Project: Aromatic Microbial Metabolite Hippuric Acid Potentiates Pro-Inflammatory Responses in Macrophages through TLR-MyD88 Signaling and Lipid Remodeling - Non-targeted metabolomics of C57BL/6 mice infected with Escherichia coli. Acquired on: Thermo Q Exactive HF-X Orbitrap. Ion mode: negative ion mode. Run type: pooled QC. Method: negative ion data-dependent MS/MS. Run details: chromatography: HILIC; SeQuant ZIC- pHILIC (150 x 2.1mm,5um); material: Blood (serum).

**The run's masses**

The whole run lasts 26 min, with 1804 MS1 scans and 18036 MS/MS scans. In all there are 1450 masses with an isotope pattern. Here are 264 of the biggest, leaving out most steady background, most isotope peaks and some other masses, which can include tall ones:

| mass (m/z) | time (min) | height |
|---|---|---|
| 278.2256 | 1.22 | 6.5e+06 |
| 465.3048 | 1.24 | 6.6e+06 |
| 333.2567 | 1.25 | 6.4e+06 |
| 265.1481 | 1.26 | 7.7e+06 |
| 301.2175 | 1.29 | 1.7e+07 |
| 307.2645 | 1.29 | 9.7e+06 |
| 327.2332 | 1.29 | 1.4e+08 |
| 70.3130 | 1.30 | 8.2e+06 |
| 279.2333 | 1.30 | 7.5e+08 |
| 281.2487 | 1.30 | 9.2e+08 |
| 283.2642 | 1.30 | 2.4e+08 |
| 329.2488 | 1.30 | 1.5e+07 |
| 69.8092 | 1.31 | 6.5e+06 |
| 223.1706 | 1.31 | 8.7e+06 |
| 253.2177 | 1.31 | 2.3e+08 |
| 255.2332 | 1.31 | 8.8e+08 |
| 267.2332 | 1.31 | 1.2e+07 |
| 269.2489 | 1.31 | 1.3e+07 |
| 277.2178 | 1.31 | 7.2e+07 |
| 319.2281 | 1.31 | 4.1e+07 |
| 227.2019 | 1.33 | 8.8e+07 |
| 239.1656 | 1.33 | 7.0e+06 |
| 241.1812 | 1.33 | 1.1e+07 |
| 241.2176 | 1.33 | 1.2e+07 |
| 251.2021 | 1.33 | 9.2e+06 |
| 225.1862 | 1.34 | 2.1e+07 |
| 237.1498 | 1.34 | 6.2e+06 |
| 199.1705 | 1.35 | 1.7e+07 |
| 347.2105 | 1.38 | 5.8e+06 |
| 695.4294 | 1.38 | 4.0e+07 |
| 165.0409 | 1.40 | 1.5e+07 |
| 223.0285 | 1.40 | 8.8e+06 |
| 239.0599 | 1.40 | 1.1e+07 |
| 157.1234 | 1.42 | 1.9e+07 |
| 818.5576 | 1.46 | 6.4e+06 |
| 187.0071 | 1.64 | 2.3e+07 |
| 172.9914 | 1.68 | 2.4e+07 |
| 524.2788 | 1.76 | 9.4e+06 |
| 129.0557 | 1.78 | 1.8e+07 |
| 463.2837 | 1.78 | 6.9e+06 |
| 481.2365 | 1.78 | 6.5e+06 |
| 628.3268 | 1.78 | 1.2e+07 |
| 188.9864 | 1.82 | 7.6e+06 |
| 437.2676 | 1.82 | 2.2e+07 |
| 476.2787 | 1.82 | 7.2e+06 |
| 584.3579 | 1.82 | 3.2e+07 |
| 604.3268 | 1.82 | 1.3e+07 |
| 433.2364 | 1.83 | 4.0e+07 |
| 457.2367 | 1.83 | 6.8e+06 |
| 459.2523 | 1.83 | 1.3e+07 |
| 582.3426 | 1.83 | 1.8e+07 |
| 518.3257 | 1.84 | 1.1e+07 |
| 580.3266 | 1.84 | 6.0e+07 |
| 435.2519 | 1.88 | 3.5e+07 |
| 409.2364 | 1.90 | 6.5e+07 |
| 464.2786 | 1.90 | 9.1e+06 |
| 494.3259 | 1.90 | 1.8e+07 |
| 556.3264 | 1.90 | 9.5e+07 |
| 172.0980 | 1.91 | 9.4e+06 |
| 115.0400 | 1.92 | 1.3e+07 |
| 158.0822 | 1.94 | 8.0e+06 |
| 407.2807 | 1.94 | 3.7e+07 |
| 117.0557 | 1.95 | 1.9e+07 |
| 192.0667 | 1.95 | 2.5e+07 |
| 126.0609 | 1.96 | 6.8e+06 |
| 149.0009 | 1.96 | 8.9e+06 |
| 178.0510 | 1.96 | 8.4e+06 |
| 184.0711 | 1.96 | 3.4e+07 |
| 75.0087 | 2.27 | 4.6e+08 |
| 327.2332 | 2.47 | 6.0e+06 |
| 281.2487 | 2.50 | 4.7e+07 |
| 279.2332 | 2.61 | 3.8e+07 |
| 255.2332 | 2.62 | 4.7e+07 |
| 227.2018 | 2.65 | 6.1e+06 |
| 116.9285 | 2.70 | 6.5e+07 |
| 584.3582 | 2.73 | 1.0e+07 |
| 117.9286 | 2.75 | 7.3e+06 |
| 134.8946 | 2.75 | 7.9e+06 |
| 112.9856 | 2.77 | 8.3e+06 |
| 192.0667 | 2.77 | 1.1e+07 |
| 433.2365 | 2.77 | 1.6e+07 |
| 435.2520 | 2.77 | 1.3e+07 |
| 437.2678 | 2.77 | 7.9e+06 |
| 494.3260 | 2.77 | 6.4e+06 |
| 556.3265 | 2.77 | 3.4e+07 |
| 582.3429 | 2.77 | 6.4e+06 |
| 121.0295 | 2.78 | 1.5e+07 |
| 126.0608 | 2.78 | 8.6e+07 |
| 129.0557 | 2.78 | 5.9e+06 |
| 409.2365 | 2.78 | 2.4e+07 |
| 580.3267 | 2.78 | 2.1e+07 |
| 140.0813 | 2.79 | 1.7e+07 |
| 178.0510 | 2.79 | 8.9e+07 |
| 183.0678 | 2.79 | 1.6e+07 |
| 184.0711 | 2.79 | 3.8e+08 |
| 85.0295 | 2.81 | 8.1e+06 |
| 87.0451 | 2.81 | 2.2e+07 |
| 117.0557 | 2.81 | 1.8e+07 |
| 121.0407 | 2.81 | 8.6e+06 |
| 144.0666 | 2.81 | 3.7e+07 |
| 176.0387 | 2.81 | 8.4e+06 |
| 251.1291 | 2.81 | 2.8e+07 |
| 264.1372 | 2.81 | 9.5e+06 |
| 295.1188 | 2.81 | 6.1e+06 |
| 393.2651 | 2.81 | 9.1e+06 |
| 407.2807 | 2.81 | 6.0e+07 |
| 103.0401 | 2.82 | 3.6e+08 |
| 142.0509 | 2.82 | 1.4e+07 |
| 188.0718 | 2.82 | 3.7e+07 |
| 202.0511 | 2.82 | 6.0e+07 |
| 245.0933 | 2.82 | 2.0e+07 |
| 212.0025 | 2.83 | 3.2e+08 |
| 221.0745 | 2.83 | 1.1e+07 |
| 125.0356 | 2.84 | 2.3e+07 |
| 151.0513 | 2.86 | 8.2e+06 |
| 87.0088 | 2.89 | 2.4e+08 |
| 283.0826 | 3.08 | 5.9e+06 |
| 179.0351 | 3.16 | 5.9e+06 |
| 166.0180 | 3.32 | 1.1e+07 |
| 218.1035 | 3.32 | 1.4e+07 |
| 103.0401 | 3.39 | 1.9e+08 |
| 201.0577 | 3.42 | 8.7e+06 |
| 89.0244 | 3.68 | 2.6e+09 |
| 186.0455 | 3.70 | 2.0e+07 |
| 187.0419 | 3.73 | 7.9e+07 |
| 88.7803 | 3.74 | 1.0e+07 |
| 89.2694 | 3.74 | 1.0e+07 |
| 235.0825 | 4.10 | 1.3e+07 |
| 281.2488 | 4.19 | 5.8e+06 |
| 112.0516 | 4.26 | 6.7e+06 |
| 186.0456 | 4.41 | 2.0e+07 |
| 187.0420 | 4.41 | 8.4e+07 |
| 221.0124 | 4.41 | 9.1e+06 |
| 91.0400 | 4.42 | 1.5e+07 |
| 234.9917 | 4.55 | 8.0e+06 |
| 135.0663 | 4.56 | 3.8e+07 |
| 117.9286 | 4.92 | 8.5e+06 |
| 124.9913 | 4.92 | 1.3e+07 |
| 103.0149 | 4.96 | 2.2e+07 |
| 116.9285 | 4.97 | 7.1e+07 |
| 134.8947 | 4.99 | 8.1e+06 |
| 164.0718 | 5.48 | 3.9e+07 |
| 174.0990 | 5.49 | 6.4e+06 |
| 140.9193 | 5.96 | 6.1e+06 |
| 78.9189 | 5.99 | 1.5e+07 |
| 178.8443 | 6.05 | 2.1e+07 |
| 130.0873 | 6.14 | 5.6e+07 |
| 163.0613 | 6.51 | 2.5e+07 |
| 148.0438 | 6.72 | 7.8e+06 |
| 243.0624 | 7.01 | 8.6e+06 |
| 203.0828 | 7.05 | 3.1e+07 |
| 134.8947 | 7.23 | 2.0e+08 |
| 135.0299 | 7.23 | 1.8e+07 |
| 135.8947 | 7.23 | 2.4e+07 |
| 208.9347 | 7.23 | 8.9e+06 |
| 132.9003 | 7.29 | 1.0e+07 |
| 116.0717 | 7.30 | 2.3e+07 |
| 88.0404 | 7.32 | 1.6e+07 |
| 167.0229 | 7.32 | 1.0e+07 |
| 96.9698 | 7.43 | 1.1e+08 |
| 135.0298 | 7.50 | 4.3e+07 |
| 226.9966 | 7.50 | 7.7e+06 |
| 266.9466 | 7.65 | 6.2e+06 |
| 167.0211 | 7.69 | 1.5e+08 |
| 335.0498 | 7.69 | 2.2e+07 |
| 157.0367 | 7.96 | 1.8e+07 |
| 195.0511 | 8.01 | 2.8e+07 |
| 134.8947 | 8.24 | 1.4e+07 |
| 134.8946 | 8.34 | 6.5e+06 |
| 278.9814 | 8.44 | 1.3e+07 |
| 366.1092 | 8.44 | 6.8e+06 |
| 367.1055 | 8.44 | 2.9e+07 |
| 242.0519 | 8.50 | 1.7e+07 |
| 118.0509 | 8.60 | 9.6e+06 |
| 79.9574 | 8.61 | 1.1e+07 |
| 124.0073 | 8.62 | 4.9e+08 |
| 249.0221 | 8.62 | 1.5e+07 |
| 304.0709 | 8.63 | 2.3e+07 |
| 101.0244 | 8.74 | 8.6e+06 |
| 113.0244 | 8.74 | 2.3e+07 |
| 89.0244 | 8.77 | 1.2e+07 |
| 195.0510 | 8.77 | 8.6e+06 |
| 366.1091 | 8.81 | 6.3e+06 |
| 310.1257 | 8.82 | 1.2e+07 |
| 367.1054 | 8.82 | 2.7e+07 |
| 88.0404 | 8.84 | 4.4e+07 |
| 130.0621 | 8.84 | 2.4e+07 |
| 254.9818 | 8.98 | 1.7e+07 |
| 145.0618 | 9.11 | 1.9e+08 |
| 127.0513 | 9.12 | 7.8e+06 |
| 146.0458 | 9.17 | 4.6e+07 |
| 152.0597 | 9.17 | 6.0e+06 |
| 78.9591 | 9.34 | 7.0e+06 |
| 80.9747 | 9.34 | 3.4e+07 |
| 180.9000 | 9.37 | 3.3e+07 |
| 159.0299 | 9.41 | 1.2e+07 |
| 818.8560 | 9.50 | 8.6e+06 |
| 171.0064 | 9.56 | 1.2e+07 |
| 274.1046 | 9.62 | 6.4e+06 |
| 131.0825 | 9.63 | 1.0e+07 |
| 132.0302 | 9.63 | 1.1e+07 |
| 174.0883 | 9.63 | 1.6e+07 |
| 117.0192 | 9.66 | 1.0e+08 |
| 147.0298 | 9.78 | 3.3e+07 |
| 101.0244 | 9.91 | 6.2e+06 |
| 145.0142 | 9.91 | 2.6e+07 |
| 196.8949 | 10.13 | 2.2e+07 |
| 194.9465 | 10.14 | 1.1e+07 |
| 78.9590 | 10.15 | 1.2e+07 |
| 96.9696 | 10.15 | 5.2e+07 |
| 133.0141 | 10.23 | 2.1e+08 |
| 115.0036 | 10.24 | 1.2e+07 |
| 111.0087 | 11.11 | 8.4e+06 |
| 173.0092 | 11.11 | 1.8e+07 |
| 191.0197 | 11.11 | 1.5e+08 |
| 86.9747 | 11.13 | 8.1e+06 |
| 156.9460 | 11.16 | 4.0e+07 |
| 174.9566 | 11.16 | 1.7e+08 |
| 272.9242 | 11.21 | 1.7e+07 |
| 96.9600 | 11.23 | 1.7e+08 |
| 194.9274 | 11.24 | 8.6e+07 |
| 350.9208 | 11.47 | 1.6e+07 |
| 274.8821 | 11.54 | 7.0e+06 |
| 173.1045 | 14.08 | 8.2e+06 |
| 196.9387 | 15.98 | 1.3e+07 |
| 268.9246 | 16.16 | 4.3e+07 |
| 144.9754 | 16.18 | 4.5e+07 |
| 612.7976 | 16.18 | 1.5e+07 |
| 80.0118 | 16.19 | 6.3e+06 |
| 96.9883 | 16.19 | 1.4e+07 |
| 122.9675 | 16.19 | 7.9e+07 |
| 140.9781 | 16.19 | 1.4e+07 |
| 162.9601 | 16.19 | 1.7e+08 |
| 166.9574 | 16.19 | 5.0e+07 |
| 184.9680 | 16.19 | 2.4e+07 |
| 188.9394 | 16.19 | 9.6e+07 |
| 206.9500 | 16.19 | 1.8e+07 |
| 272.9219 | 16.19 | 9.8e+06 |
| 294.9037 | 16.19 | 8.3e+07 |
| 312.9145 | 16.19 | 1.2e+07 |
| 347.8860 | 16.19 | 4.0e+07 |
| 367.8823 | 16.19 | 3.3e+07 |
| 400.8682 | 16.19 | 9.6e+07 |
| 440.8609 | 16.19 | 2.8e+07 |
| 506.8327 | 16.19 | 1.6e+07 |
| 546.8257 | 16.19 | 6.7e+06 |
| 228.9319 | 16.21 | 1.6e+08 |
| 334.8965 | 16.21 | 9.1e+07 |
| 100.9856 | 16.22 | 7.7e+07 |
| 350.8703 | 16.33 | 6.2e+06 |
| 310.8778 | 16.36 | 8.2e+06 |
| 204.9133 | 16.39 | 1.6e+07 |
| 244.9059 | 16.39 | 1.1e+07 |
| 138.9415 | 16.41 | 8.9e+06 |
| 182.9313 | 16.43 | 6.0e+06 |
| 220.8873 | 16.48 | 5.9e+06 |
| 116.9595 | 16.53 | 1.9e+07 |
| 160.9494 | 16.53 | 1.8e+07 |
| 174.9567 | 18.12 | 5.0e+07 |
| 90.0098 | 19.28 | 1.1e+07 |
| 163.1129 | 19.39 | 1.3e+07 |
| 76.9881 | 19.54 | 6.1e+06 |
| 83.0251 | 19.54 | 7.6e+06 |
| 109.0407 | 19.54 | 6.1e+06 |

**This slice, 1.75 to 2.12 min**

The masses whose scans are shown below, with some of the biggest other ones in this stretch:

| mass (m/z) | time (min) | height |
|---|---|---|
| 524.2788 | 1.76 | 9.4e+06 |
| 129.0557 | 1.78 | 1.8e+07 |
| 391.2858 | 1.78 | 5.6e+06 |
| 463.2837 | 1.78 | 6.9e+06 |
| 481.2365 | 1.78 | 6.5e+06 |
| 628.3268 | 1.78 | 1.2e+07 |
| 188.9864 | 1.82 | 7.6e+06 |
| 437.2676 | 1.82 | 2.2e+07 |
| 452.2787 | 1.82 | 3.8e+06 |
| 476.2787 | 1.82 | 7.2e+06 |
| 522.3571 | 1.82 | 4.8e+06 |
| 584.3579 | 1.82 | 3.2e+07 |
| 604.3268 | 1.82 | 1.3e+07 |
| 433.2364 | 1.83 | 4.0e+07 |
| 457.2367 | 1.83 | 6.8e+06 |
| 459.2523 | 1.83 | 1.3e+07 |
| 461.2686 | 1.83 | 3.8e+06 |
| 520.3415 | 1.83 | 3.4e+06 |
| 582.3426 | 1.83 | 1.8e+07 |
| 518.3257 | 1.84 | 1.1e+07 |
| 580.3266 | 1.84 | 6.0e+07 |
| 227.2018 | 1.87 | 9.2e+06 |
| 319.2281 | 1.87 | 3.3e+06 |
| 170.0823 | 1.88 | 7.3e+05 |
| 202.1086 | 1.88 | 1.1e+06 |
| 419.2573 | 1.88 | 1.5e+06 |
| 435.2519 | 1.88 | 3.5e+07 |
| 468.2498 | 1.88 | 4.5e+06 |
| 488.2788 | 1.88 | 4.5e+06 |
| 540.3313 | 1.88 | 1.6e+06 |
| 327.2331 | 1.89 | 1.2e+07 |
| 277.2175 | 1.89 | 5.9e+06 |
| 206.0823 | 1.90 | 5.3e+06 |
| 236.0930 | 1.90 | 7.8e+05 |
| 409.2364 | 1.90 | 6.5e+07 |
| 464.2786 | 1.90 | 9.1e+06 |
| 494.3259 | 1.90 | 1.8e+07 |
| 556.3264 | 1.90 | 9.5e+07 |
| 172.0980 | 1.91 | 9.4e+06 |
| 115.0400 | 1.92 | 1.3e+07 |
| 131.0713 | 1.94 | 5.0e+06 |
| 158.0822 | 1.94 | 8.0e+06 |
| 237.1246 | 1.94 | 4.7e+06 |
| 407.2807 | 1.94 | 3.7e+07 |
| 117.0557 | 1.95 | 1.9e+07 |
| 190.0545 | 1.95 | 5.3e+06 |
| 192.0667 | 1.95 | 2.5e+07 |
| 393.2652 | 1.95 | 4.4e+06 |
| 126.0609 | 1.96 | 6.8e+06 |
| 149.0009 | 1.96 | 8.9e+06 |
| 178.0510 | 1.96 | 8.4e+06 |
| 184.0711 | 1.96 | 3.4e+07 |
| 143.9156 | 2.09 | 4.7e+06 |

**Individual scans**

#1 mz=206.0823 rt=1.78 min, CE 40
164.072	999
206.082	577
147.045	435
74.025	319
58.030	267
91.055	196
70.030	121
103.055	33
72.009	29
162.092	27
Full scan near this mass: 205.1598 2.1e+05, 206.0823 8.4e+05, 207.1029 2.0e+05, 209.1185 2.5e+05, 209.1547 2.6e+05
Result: Putatively N-acetylphenylalanine (C11H13NO3, [M-H]-): CC(=O)NC(Cc1ccccc1)C(=O)O Regioisomers cannot be ruled out by MS2. (Carboxylic acids and derivatives).
Assigned peaks: 58.030: C2H4NO-; 70.030: C3H4NO-; 72.009: C2H2NO2-; 91.055: C7H7- (*Cc1ccccc1); 147.045: C9H7O2- (*C(Cc1ccccc1)C(=O)O); 162.092: C10H12NO- loss of CO2; 164.072: C9H10NO2- loss of C2H2O; 206.082: C11H12NO3- (precursor)

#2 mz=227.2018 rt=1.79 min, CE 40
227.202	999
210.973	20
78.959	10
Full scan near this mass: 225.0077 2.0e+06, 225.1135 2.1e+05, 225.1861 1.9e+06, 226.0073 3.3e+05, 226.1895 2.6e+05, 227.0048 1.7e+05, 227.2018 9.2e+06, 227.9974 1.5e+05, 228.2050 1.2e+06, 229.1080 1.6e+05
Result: Ion formula probably C14H27O2-. This scan alone may not settle the call.

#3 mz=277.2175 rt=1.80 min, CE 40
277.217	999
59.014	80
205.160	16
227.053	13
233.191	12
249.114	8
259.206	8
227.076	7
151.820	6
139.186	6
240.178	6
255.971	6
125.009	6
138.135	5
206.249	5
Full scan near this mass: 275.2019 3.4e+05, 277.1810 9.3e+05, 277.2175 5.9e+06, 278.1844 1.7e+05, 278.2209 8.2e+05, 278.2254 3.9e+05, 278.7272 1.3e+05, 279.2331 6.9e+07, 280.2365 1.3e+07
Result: C18H29O2-; most likely C18H30O2 as [M-H]-. No structure assigned. Confidence 0.92. Class: Fatty Acyls. This scan alone may not settle the call.
Assigned peaks: 59.014: C2H3O2-; 205.160: C14H21O- loss of C4H8O; 233.191: C16H25O- loss of C2H4O; 259.206: C18H27O- loss of H2O; 277.217: C18H29O2- (precursor)

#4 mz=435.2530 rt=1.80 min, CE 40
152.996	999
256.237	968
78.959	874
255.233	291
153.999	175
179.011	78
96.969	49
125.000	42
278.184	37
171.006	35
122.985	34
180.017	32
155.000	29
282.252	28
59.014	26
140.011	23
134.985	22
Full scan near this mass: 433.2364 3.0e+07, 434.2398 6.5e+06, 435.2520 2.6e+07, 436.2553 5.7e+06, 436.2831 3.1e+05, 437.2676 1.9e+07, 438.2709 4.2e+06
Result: C21H40O7P-; most likely C21H41O7P as [M-H]-. No structure assigned. Confidence 0.82. Class: Glycerophospholipids.
Assigned peaks: 78.959: O3P-; 96.969: H2O4P-; 125.000: C2H6O4P-; 152.996: C3H6O5P-; 179.011: C5H8O5P-; 255.233: C16H31O2-

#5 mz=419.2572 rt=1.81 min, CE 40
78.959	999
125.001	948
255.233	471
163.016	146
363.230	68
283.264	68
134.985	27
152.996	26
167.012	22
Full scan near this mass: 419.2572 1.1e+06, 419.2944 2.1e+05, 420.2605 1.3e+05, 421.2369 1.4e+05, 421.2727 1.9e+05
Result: Ion formula probably C21H40O6P-. Confidence 0.58.
Assigned peaks: 78.959: O3P-; 125.001: C2H6O4P-; 163.016: C5H8O4P-; 255.233: C16H31O2-; 283.264: C18H35O2-; 363.230: C18H36O5P- loss of C3H4O

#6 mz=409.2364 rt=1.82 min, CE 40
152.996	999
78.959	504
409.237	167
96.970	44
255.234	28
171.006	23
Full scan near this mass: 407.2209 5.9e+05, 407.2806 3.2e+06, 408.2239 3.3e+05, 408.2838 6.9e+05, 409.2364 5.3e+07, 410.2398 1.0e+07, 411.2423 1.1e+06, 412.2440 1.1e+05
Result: Composition C19H38O7P-; not identified further. Confidence 1.00. Class: Glycerophospholipids.
Assigned peaks: 78.959: O3P-; 96.970: H2O4P-; 152.996: C3H6O5P-; 409.237: C19H38O7P- (precursor)

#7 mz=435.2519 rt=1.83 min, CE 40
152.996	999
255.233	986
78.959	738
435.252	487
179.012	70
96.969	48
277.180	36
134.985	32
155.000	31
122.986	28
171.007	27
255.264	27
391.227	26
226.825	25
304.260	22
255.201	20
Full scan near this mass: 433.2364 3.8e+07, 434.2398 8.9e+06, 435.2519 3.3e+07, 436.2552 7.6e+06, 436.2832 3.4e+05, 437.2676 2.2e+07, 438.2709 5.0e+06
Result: Composition C21H40O7P-; not identified further. Confidence 1.00. Class: Glycerophospholipids.
Assigned peaks: 78.959: O3P-; 96.969: H2O4P-; 152.996: C3H6O5P-; 179.012: C5H8O5P-; 255.233: C16H31O2-; 435.252: C21H40O7P- (precursor)

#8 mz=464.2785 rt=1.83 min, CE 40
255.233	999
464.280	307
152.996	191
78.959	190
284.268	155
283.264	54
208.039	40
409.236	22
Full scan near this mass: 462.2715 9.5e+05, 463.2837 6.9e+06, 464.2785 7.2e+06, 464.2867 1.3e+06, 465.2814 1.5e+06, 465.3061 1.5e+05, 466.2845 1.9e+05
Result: C22H43NO7P-; most likely C22H44NO7P as [M-H]-. No structure assigned. Confidence 0.76. Class: Glycerophospholipids.
Assigned peaks: 78.959: O3P-; 152.996: C3H6O5P-; 208.039: C6H11NO5P-; 255.233: C16H31O2-; 283.264: C18H35O2-; 464.280: C22H43NO7P- (precursor)

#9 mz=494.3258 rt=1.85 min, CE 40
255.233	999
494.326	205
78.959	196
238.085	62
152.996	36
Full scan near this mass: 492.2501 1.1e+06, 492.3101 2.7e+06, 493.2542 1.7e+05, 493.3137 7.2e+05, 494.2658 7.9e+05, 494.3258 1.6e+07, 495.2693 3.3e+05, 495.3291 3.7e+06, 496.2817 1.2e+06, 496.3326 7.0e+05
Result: Composition C24H49NO7P-; not identified further. Confidence 0.99. Class: Glycerophospholipids.
Assigned peaks: 78.959: O3P-; 238.085: C8H17NO5P-; 255.233: C16H31O2-; 494.326: C24H49NO7P- (precursor)

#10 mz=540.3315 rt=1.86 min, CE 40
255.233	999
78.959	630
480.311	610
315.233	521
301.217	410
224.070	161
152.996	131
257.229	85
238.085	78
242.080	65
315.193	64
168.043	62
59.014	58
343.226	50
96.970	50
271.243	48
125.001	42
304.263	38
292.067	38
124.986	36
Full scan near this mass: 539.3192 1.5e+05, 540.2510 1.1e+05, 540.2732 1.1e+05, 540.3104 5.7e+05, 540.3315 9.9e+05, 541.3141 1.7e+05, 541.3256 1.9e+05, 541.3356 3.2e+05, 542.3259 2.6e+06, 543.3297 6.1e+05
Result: [M+HCOO]- of LPC 16:0, C24H50NO7P (rule-based lipid annotation).
Assigned peaks: 59.014: C2H3O2-; 78.959: O3P-; 96.970: H2O4P-; 125.001: C2H6O4P-; 152.996: C3H6O5P-; 168.043: C4H11NO4P-; 224.070: C7H15NO5P-; 238.085: C8H17NO5P-; 242.080: C7H17NO6P-; 255.233: C16H31O2-; 271.243: C20H31-; 315.193: C13H32O6P-; 343.226: C15H36O6P-; 480.311: C23H47NO7P- loss of C2H4O2

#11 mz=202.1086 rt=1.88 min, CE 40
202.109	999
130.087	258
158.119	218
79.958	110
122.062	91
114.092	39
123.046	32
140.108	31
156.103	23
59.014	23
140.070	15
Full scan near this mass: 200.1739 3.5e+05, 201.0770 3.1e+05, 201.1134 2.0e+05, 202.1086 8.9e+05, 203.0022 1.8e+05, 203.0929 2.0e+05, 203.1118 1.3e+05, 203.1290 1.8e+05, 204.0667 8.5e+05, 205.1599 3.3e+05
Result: Composition C9H16NO4-; not identified further. Confidence 1.00. Class: Carboxylic acids and derivatives.
Assigned peaks: 59.014: C2H3O2-; 114.092: C6H12NO- loss of C3H4O3; 122.062: C7H8NO-; 123.046: C7H7O2-; 130.087: C6H12NO2- loss of C3H4O2; 140.108: C8H14NO- loss of CH2O3; 156.103: C8H14NO2- loss of CH2O2; 158.119: C8H16NO2- loss of CO2; 202.109: C9H16NO4- (precursor)

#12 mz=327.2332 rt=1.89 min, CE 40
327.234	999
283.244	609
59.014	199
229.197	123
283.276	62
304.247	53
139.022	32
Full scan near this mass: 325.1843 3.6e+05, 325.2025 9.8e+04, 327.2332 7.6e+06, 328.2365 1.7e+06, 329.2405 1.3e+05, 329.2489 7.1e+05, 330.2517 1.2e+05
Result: Composition C22H31O2-; not identified further. Confidence 1.00. Class: Fatty Acyls. May be an in-source fragment.
Assigned peaks: 59.014: C2H3O2-; 229.197: C17H25- loss of C5H6O2; 283.244: C21H31- loss of CO2; 327.234: C22H31O2- (precursor)

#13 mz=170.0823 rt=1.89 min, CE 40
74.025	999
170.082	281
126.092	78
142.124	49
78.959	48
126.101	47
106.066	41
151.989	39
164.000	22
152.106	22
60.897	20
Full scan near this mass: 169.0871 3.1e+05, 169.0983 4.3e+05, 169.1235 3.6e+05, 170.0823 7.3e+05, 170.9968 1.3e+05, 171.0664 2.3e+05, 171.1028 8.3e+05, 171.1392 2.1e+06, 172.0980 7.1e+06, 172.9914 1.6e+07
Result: Composition C8H12NO3-; not identified further. Confidence 0.98. Class: Carboxylic acids and derivatives.
Assigned peaks: 74.025: C2H4NO2- loss of C6H8O; 106.066: C7H8N- loss of CH2O2 + H2O; 126.092: C7H12NO- loss of CO2; 170.082: C8H12NO3- (precursor)

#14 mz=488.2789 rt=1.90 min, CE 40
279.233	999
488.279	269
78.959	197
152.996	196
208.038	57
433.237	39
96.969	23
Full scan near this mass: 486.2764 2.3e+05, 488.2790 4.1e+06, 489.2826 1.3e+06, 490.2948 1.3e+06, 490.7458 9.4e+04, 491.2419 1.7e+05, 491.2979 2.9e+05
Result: Formula candidates: C24H43NO7P-, score 0.87. Top candidate: [M-H]- of C24H44NO7P. Assuming C24H43NO7P-: fragment formulas: 279.233 C18H31O2-, 208.038 C6H11NO5P-, 152.996 C3H6O5P-, 78.959 O3P-. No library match.

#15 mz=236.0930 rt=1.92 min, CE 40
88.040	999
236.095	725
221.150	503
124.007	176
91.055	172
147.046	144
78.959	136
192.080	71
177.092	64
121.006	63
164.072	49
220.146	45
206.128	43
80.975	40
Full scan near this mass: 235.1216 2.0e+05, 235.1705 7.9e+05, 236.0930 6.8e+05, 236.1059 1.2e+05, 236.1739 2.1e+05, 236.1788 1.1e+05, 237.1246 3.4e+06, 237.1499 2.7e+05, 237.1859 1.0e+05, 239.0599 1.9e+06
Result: Formula: undetermined. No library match.

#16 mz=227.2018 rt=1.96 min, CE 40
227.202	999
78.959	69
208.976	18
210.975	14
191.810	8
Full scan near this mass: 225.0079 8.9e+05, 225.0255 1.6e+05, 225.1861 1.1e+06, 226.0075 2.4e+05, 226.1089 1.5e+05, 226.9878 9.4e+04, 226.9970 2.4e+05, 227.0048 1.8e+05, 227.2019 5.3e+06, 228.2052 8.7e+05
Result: Ion formula probably C14H27O2-.

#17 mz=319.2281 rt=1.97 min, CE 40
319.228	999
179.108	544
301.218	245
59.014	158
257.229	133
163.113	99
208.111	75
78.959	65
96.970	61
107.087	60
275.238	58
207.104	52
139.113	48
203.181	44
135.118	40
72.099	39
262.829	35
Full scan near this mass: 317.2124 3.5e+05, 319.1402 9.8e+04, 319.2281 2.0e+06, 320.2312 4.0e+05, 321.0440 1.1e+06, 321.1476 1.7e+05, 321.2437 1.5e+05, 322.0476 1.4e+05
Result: [M-H]- of FA 20:4;O, C20H32O3; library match, given at the level the spectrum supports. Only the carbons, unsaturation and extra oxygens of the chain are known. Class: fatty acid.
Assigned peaks: 59.014: C2H3O2-; 107.087: C8H11-; 135.118: C10H15-; 139.113: C9H15O-; 163.113: C11H15O-; 179.108: C11H15O2-; 203.181: C15H23-; 208.111: C12H16O3-•; 275.238: C19H31O- loss of CO2; 301.218: C20H29O2- loss of H2O; 319.228: C20H31O3- (precursor)

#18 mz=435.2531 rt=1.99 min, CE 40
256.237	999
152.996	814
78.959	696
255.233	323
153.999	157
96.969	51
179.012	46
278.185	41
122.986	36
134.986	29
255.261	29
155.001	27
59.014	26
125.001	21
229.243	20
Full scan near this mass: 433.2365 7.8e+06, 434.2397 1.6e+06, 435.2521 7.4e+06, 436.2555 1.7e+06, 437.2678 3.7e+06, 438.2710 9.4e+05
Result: Ion formula probably C21H40O7P-. Confidence 0.82. Class: Glycerophospholipids.
Assigned peaks: 78.959: O3P-; 96.969: H2O4P-; 152.996: C3H6O5P-; 179.012: C5H8O5P-; 255.233: C16H31O2-

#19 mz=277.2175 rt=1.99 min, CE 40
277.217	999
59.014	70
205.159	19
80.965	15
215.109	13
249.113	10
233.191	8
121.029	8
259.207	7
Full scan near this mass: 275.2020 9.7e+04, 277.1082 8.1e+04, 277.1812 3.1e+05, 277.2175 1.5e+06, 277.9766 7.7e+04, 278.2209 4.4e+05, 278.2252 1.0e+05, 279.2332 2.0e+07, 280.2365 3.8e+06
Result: Composition C18H29O2-; not identified further. Confidence 0.99. Class: Fatty Acyls.
Assigned peaks: 59.014: C2H3O2-; 121.029: C7H5O2-; 205.159: C14H21O- loss of C4H8O; 233.191: C16H25O- loss of C2H4O; 259.207: C18H27O- loss of H2O; 277.217: C18H29O2- (precursor)

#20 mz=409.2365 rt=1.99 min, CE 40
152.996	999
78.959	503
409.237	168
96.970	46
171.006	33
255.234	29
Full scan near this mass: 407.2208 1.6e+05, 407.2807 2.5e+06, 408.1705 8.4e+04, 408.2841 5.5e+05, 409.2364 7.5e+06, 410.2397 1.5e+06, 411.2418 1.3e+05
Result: Composition C19H38O7P-; not identified further. Confidence 1.00. Class: Glycerophospholipids.
Assigned peaks: 78.959: O3P-; 96.970: H2O4P-; 152.996: C3H6O5P-; 409.237: C19H38O7P- (precursor)

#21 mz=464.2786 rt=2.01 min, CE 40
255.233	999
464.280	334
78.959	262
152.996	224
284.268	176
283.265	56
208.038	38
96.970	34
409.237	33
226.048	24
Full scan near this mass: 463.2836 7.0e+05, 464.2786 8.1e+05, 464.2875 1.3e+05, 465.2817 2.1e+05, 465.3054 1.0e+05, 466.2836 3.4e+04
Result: C22H43NO7P-; most likely C22H44NO7P as [M-H]-. No structure assigned. Confidence 0.76. Class: Glycerophospholipids.
Assigned peaks: 78.959: O3P-; 152.996: C3H6O5P-; 255.233: C16H31O2-; 464.280: C22H43NO7P- (precursor)

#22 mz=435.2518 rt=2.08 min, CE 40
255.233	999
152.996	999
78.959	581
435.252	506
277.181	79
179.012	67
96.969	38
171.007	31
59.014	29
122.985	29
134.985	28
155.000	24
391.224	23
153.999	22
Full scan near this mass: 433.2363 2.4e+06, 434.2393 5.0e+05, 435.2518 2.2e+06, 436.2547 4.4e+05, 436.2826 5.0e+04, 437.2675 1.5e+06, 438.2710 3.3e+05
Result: C21H40O7P-; most likely C21H41O7P as [M-H]-. No structure assigned. Confidence 0.98. Class: Glycerophospholipids.
Assigned peaks: 78.959: O3P-; 152.996: C3H6O5P-; 179.012: C5H8O5P-; 255.233: C16H31O2-; 435.252: C21H40O7P- (precursor)

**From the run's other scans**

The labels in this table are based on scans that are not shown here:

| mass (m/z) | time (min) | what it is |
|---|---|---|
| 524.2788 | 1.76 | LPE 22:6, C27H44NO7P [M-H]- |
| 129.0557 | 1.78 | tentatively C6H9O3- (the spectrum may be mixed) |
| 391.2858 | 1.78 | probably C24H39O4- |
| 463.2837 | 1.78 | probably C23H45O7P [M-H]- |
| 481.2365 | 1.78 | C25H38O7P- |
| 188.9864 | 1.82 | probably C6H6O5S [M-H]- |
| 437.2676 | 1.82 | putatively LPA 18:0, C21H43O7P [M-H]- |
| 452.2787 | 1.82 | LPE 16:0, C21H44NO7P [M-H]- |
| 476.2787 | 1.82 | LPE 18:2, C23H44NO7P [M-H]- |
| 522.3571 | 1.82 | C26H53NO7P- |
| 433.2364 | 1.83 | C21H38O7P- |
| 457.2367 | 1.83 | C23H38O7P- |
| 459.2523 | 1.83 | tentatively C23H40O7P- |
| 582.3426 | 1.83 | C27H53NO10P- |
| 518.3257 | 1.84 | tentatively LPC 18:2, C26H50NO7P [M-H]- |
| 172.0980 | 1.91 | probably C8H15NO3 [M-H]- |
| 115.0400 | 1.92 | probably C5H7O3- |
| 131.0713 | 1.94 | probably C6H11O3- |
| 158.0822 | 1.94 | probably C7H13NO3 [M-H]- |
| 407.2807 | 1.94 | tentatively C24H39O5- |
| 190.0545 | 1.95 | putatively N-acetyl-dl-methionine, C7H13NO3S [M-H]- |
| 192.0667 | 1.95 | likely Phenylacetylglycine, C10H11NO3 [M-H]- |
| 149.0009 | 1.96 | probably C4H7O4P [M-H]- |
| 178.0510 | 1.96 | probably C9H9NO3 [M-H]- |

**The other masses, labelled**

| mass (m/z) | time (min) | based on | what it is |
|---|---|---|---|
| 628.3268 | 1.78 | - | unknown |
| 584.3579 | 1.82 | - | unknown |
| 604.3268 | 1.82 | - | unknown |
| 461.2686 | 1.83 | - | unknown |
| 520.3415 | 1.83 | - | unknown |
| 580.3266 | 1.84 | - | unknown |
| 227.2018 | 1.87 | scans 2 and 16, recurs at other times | tentatively C14H27O2- (perhaps background, or a peak's tail) |
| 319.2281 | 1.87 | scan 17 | putatively FA 20:4;O, C20H32O3 [M-H]- |
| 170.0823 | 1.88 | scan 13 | C8H12NO3- |
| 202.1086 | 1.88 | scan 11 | C9H16NO4- |
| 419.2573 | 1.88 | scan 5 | tentatively C21H40O6P- |
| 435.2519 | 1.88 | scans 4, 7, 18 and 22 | probably C21H41O7P [M-H]- |
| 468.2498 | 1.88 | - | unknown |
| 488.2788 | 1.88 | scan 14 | unknown |
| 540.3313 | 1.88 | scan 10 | LPC 16:0, C24H50NO7P [M+HCOO]- |
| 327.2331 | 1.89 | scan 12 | C22H31O2- |
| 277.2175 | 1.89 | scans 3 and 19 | probably C18H30O2 [M-H]- |
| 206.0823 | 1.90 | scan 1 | putatively N-acetylphenylalanine, C11H13NO3 [M-H]- |
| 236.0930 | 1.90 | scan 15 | unknown |
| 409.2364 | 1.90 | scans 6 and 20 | C19H38O7P- |
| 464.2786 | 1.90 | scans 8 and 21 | probably C22H44NO7P [M-H]- |
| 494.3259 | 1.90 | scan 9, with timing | probably [M-H]- of the molecule that gives 540.3313 (LPC 16:0) |
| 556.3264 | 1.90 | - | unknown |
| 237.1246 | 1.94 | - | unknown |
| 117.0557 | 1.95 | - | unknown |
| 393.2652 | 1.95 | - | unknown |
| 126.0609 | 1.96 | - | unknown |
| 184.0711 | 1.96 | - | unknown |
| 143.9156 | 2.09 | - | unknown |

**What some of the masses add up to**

- At 1.88 min, 2 masses probably come from one molecule, LPC 16:0 (C24H50NO7P): 540.3313 [M+HCOO]- and 494.3259 [M-H]-.